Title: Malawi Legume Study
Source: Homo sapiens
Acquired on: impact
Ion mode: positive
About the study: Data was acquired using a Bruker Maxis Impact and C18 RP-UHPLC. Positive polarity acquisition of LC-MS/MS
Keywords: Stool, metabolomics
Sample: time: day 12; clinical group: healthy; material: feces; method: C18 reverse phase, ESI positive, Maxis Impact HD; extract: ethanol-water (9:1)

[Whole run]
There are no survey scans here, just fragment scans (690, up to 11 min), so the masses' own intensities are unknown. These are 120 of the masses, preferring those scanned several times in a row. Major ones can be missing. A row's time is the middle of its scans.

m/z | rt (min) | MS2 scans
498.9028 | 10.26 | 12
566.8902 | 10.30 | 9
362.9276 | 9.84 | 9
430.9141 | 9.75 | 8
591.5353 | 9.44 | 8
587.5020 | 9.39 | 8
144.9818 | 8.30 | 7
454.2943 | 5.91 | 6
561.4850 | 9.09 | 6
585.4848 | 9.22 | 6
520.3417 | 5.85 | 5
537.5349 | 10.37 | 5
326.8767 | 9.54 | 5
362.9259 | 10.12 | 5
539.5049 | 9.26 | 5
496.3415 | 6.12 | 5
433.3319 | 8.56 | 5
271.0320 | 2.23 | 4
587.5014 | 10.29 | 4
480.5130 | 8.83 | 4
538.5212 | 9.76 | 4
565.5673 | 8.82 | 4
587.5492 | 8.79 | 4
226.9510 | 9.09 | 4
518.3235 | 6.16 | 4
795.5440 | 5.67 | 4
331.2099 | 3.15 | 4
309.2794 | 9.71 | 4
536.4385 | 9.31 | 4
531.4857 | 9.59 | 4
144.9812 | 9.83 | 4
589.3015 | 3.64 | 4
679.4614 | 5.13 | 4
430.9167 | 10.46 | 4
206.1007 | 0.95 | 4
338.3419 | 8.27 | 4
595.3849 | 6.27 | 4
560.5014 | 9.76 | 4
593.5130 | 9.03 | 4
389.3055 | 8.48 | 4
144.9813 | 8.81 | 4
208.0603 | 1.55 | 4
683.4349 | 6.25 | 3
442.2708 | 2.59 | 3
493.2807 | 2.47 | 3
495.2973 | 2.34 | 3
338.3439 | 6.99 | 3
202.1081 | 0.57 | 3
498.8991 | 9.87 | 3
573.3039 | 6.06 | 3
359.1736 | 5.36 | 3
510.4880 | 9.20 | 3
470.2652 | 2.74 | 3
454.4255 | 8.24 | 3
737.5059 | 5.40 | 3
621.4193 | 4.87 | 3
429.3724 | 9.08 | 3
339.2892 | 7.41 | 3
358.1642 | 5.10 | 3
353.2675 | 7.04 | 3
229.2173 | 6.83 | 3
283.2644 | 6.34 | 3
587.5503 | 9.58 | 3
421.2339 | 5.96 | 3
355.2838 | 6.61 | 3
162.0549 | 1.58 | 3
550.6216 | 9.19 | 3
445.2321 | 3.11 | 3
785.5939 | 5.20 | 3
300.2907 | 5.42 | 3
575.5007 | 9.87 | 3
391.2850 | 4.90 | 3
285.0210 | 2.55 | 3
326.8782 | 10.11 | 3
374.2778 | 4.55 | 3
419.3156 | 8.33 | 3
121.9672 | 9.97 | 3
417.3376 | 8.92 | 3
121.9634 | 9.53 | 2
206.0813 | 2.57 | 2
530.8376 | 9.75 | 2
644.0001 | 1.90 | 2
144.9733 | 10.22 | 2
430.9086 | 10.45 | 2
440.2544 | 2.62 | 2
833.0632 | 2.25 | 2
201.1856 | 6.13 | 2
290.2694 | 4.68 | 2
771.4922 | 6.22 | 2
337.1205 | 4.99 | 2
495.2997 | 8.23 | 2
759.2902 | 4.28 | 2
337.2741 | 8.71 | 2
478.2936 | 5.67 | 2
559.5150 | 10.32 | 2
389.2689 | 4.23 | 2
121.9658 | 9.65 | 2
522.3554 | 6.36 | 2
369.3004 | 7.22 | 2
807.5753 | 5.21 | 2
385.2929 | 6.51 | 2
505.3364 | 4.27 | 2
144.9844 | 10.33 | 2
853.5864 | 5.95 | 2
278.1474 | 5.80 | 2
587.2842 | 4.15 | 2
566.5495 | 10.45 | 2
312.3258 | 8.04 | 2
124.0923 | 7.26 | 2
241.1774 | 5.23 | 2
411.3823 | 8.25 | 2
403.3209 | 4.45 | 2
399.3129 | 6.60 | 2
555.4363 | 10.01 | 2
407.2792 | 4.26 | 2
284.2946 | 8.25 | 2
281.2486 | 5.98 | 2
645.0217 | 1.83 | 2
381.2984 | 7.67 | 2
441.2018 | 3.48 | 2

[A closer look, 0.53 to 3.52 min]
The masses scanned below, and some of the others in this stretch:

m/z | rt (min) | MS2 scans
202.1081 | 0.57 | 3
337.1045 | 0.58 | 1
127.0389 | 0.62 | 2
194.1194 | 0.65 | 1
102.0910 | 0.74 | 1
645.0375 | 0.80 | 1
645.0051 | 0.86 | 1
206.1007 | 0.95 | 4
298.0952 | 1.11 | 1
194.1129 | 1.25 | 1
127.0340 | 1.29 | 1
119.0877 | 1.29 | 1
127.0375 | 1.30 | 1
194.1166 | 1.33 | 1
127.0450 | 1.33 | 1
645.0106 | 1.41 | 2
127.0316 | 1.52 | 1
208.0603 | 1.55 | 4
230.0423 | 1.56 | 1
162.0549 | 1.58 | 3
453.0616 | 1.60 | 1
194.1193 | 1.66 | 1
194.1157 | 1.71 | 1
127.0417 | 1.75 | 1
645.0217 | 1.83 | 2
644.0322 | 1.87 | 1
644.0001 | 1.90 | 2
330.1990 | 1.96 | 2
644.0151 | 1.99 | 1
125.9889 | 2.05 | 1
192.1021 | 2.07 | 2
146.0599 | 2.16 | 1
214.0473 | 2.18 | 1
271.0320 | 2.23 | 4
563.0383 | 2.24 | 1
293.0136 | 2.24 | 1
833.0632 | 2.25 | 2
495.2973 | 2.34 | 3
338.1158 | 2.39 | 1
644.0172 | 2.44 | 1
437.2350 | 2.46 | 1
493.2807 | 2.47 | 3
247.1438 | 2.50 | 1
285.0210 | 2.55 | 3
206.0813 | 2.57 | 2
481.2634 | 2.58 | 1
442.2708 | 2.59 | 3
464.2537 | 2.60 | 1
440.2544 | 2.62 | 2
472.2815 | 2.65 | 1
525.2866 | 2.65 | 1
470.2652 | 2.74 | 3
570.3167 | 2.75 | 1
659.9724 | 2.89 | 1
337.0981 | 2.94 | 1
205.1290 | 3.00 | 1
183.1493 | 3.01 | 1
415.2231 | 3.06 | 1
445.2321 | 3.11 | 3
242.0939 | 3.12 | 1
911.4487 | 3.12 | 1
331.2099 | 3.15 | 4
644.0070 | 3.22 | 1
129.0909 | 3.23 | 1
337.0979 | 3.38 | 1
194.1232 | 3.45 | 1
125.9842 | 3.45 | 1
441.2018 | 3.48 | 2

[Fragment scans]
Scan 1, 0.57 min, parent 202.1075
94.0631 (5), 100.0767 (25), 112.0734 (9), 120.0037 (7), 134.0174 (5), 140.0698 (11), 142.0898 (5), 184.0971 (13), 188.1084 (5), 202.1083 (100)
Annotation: Ion C9H16NO4+, likely [M+H]+ of C9H15NO4; structure open.

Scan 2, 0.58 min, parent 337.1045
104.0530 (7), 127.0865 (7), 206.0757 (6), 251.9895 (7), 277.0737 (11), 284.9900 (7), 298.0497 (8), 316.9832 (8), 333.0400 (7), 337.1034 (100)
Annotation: Best ion formula, uncertain: C18H18NaO5+. This ion alone may not settle the call.

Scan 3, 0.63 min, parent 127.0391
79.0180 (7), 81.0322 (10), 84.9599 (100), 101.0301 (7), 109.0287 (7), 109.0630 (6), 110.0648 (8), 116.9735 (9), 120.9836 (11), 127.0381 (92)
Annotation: Likely inorganic or metal-containing ion.

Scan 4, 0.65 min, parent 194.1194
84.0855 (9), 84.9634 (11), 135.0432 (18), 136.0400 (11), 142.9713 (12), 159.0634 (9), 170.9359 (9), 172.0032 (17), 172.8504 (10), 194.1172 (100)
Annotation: Best ion formula, uncertain: C11H16NO2+. This scan alone may not settle the call.

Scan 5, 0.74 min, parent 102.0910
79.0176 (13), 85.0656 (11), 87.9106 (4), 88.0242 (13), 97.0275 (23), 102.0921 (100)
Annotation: The ion is C5H12NO+. This scan alone may not settle the call.

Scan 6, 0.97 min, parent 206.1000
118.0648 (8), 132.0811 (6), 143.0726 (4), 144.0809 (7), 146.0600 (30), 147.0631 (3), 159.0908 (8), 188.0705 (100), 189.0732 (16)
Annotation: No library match. No confident formula. Small ions: 144.0809 C10H10N+, 132.0811 C9H10N+, 118.0648 C8H8N+.

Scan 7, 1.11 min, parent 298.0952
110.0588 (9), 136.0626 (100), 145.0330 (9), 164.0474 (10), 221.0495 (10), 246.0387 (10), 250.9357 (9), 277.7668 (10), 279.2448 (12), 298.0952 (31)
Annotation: [M+H]+ of C11H15N5O3S; a weak lead is 5'-methylthioadenosine, CSCC1OC(n2cnc3c(N)ncnc32)C(O)C1O or something close to it. This scan alone may not settle the call.
Fragment ions: 136.0626 = C5H6N5+; 145.0330 = C6H9O2S+; 221.0495 = C9H9N4OS+ (loss of C2H7NO2); 298.0952 = C11H16N5O3S+ (precursor)
Ranked candidates for C11H15N5O3S [M+H]+: 27% 5'-methylthioadenosine, CSCC1OC(n2cnc3c(N)ncnc32)C(O)C1O; 6% CSC1C(O)C(CO)OC1n1cnc2c(N)ncnc21; 67% other

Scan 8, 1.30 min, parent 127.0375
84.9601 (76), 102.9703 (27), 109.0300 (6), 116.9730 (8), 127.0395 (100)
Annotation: Likely inorganic or metal-containing ion.

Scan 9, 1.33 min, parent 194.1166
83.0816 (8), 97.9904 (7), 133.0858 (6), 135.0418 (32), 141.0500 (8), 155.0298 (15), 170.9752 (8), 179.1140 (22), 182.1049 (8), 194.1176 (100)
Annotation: Best ion formula, uncertain: C11H16NO2+. This scan alone may not settle the call.

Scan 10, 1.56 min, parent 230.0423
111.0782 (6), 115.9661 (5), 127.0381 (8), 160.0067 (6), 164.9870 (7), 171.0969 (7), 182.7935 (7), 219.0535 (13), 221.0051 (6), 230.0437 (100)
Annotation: Best ion formula, uncertain: C10H9NNaO4+. This ion alone may not settle the call.

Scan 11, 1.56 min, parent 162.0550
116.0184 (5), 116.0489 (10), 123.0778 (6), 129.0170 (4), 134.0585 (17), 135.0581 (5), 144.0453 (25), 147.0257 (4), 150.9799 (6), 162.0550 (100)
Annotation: The ion is C9H8NO2+. May be an in-source fragment.

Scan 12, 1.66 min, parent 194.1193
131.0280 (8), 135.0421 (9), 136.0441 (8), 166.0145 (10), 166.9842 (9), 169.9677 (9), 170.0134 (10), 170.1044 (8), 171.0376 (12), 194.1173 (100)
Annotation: The ion is C11H16NO2+. This scan alone may not settle the call.

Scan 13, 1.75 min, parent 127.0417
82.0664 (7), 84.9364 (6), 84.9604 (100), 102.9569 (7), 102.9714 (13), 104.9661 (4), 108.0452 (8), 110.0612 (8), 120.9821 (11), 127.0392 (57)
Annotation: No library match. No confident formula.

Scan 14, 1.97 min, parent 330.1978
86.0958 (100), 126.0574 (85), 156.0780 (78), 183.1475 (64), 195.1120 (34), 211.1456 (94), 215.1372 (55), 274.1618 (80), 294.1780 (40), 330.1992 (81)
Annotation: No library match. No confident formula. Mass differences fit 2 H2O to 294.1780. Small ions: 86.0958 C5H12N+. Commonly read as 86.0958 (leucine or isoleucine immonium), though other structures fit.

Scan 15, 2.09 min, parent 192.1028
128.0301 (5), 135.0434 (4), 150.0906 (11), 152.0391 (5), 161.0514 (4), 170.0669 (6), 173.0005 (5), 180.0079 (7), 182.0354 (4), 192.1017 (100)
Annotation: The ion is C11H14NO2+. This scan alone may not settle the call.

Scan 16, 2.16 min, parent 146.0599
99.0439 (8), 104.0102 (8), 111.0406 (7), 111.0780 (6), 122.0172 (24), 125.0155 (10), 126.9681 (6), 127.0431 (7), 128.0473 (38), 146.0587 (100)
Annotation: The ion is C9H8NO+.

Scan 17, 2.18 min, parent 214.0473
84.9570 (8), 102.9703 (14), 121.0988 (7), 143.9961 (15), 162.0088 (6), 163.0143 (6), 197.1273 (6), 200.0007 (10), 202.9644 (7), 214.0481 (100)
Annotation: Best ion formula, uncertain: C10H9NNaO3+. This ion alone may not settle the call.

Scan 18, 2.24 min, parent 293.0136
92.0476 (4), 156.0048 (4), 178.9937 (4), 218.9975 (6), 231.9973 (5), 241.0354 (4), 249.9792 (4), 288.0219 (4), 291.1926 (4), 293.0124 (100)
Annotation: Best ion formula, uncertain: C9H10N4NaO2S2+. This scan alone may not settle the call.

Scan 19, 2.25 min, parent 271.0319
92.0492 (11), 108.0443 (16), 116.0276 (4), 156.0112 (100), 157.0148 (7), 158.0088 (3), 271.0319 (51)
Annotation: sulfamethizole, C9H10N4O2S2, [M+H]+, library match (level 2). SMILES Cc1nnc(NS(=O)(=O)c2ccc(N)cc2)s1. (Benzene and substituted derivatives).
Fragment ions: 92.0492 = C6H6N+ (piece *c1ccc(N)cc1); 108.0443 = C6H6NO+; 116.0276 = C3H6N3S+; 156.0112 = C6H6NO2S+ (piece *S(=O)(=O)c1ccc(N)cc1); 158.0088 = C6H8NS2+; 271.0319 = C9H11N4O2S2+ (precursor)

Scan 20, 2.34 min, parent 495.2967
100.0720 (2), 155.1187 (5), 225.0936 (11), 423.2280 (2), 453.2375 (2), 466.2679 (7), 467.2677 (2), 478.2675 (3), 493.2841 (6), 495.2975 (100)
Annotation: The ion is C28H39N4O4+. This scan alone may not settle the call.

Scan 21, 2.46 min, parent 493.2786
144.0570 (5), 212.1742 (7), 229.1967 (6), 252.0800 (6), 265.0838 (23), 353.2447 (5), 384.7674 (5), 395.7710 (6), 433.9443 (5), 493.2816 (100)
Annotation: Best ion formula, uncertain: C28H37N4O4+. This scan alone may not settle the call.

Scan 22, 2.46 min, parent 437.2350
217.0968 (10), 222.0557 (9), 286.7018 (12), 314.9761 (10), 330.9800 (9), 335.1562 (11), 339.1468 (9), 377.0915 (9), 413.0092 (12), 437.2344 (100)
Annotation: Best ion formula, uncertain: C18H38NaO10+. This ion alone may not settle the call.

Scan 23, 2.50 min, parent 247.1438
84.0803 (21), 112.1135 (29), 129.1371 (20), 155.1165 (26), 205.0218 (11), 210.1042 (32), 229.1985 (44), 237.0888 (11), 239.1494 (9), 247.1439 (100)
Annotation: Best ion formula, uncertain: C14H19N2O2+. This scan alone may not settle the call.

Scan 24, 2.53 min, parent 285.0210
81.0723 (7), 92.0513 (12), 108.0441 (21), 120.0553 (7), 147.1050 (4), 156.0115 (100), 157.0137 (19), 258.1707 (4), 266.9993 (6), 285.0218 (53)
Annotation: [M+H]+ of C10H9ClN4O2S; best candidate, uncertain: Sulfachloropyridazine, Nc1ccc(S(=O)(=O)Nc2ccc(Cl)nn2)cc1. Class: Benzene and substituted derivatives. This scan alone may not settle the call.
Fragment ions: 108.0441 = C6H6NO+; 120.0553 = C6H6N3+; 156.0115 = C6H6NO2S+; 285.0218 = C10H10ClN4O2S+ (precursor)
Ranked candidates for C10H9ClN4O2S [M+H]+: 52% Sulfachloropyridazine, Nc1ccc(S(=O)(=O)Nc2ccc(Cl)nn2)cc1; 34% Sulfaclozine, Nc1ccc(S(=O)(=O)Nc2cncc(Cl)n2)cc1; 3% sulfachlorpyrazine, Nc1ccc(S(=O)(=O)Nc2cnc(Cl)cn2)cc1; 11% other

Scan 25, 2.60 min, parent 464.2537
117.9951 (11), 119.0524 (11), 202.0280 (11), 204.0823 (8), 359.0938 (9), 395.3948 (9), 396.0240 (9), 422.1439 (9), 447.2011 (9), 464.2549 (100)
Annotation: The ion is C25H35N3NaO4+. This ion alone may not settle the call.

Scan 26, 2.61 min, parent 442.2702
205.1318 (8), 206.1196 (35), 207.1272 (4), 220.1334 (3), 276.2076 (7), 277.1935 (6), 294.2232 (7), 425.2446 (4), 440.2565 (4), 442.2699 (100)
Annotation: Ion C25H36N3O4+, likely [M+H]+ of C25H35N3O4; structure open.

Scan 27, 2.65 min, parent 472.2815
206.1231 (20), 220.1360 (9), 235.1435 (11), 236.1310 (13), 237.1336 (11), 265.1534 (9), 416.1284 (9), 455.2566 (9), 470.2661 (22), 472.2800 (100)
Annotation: Best ion formula, uncertain: C26H38N3O5+. This scan alone may not settle the call.

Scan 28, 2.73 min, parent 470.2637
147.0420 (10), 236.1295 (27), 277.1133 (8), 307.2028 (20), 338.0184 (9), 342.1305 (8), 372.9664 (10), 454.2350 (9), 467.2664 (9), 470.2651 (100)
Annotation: Best ion formula, uncertain: C26H36N3O5+. This scan alone may not settle the call.

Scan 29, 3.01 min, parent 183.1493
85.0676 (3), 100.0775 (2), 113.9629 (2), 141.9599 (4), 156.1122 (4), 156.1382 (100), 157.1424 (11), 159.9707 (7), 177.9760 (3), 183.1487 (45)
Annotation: Ion C10H19N2O+, likely [M+H]+ of C10H18N2O; structure open. This scan alone may not settle the call.
Fragment ions: 156.1382 = C9H18NO+ (loss of HCN); 183.1487 = C10H19N2O+ (precursor)

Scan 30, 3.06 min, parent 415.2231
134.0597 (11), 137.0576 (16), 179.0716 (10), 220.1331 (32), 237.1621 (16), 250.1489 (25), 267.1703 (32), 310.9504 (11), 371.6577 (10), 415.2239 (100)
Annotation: Best ion formula, uncertain: C23H31N2O5+.

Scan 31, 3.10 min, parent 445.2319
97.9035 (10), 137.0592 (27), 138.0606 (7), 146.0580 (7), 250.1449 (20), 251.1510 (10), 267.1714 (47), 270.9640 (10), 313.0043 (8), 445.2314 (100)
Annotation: Ion C24H33N2O6+, likely [M+H]+ of C24H32N2O6; structure open. This scan alone may not settle the call.
Fragment ions: 137.0592 = C8H9O2+; 250.1449 = C14H20NO3+; 267.1714 = C14H23N2O3+; 445.2314 = C24H33N2O6+ (precursor)
Ranked candidates for C24H32N2O6 [M+H]+: 32% JBIR-94, COc1cc(CCC(=O)NCCCCNC(=O)CCc2ccc(O)c(OC)c2)ccc1O; 68% other

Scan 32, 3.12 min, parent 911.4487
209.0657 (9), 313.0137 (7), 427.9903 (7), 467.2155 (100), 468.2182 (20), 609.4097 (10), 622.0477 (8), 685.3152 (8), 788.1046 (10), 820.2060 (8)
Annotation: [2M+Na]+ of C24H32N2O6; best candidate, uncertain: JBIR-94, COc1cc(CCC(=O)NCCCCNC(=O)CCc2ccc(O)c(OC)c2)ccc1O. Class: Phenols. This ion alone may not settle the call.

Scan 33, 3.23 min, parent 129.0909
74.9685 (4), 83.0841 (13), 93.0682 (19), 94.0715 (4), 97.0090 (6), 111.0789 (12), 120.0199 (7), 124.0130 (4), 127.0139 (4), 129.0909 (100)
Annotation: Ion C7H13O2+, likely [M+H]+ of C7H12O2; structure open.

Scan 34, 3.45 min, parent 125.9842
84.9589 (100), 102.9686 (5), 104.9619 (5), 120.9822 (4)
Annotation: Reads as calcium adduct ion (CaC3H4NO2+).

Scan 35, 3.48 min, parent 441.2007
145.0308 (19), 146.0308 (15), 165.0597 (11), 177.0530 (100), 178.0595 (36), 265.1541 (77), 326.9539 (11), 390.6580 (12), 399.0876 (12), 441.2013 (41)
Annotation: Best ion formula, uncertain: C24H29N2O6+.

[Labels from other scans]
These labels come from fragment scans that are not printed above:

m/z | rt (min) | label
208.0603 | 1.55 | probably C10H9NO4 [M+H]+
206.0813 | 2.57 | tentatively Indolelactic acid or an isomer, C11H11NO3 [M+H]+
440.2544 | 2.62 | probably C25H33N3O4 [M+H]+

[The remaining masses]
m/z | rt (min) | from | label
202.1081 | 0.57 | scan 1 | probably C9H15NO4 [M+H]+
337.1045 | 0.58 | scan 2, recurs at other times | tentatively C18H18NaO5+ (perhaps background, or a peak's tail)
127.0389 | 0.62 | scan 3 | probably an inorganic or metal-containing ion
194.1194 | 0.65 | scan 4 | tentatively C11H16NO2+
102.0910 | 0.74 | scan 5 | probably C5H12NO+
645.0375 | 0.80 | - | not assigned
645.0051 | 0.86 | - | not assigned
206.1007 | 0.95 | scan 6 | not assigned
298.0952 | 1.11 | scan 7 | tentatively 5'-methylthioadenosine or an isomer, C11H15N5O3S [M+H]+
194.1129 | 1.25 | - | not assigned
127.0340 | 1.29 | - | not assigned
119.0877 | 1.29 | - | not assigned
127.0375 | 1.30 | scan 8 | probably an inorganic or metal-containing ion
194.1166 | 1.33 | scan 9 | tentatively C11H16NO2+
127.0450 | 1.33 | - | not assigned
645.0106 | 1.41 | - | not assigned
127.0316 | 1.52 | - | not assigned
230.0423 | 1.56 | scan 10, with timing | probably [M+Na]+ of the molecule that gives 208.0603 (C10H9NO4)
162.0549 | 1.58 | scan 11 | probably C9H8NO2+
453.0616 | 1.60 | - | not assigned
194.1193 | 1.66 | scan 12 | probably C11H16NO2+
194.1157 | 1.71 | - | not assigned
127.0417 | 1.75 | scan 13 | not assigned
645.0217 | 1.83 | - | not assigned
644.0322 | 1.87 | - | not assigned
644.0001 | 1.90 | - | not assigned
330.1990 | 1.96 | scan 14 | not assigned
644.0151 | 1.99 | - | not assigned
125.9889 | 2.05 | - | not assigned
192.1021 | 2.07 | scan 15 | probably C11H14NO2+
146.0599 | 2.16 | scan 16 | probably C9H8NO+
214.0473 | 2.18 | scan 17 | tentatively C10H9NNaO3+
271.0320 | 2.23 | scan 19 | putatively sulfamethizole, C9H10N4O2S2 [M+H]+, often an added standard
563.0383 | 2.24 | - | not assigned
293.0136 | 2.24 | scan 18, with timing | probably [M+Na]+ of the molecule that gives 271.0320 (putatively sulfamethizole), often an added standard
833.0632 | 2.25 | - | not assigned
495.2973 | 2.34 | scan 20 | probably C28H39N4O4+
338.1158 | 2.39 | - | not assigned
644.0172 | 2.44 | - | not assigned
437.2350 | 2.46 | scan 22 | tentatively C18H38NaO10+
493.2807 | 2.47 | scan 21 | tentatively C28H37N4O4+
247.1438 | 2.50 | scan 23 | tentatively C14H19N2O2+
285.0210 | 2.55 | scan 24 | tentatively Sulfachloropyridazine, C10H9ClN4O2S [M+H]+, often an added standard
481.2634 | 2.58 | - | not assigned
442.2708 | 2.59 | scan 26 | probably C25H35N3O4 [M+H]+
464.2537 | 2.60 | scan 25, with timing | probably [M+Na]+ of the molecule that gives 442.2708 (C25H35N3O4)
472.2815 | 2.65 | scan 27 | tentatively C26H38N3O5+
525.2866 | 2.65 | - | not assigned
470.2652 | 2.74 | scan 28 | tentatively C26H36N3O5+
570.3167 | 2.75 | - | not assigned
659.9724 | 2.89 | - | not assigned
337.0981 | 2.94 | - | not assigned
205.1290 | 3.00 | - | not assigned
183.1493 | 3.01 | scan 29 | probably C10H18N2O [M+H]+
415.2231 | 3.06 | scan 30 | tentatively C23H31N2O5+
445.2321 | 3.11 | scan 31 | probably C24H32N2O6 [M+H]+
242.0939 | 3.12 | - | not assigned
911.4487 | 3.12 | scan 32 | tentatively JBIR-94, C24H32N2O6 [2M+Na]+
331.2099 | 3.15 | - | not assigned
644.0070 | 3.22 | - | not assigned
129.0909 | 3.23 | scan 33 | probably C7H12O2 [M+H]+
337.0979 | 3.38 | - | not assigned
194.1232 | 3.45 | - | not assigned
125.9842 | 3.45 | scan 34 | probably a calcium adduct ion
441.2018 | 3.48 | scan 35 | tentatively C24H29N2O6+

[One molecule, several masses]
- At 1.55 min, 2 masses probably come from one molecule, C10H9NO4: 208.0603 [M+H]+ and 230.0423 [M+Na]+.
- At 2.23 min, 2 masses probably come from one molecule, putatively sulfamethizole (C9H10N4O2S2), often an added standard: 271.0320 [M+H]+ and 293.0136 [M+Na]+.
- At 2.59 min, 2 masses probably come from one molecule, C25H35N3O4: 442.2708 [M+H]+ and 464.2537 [M+Na]+.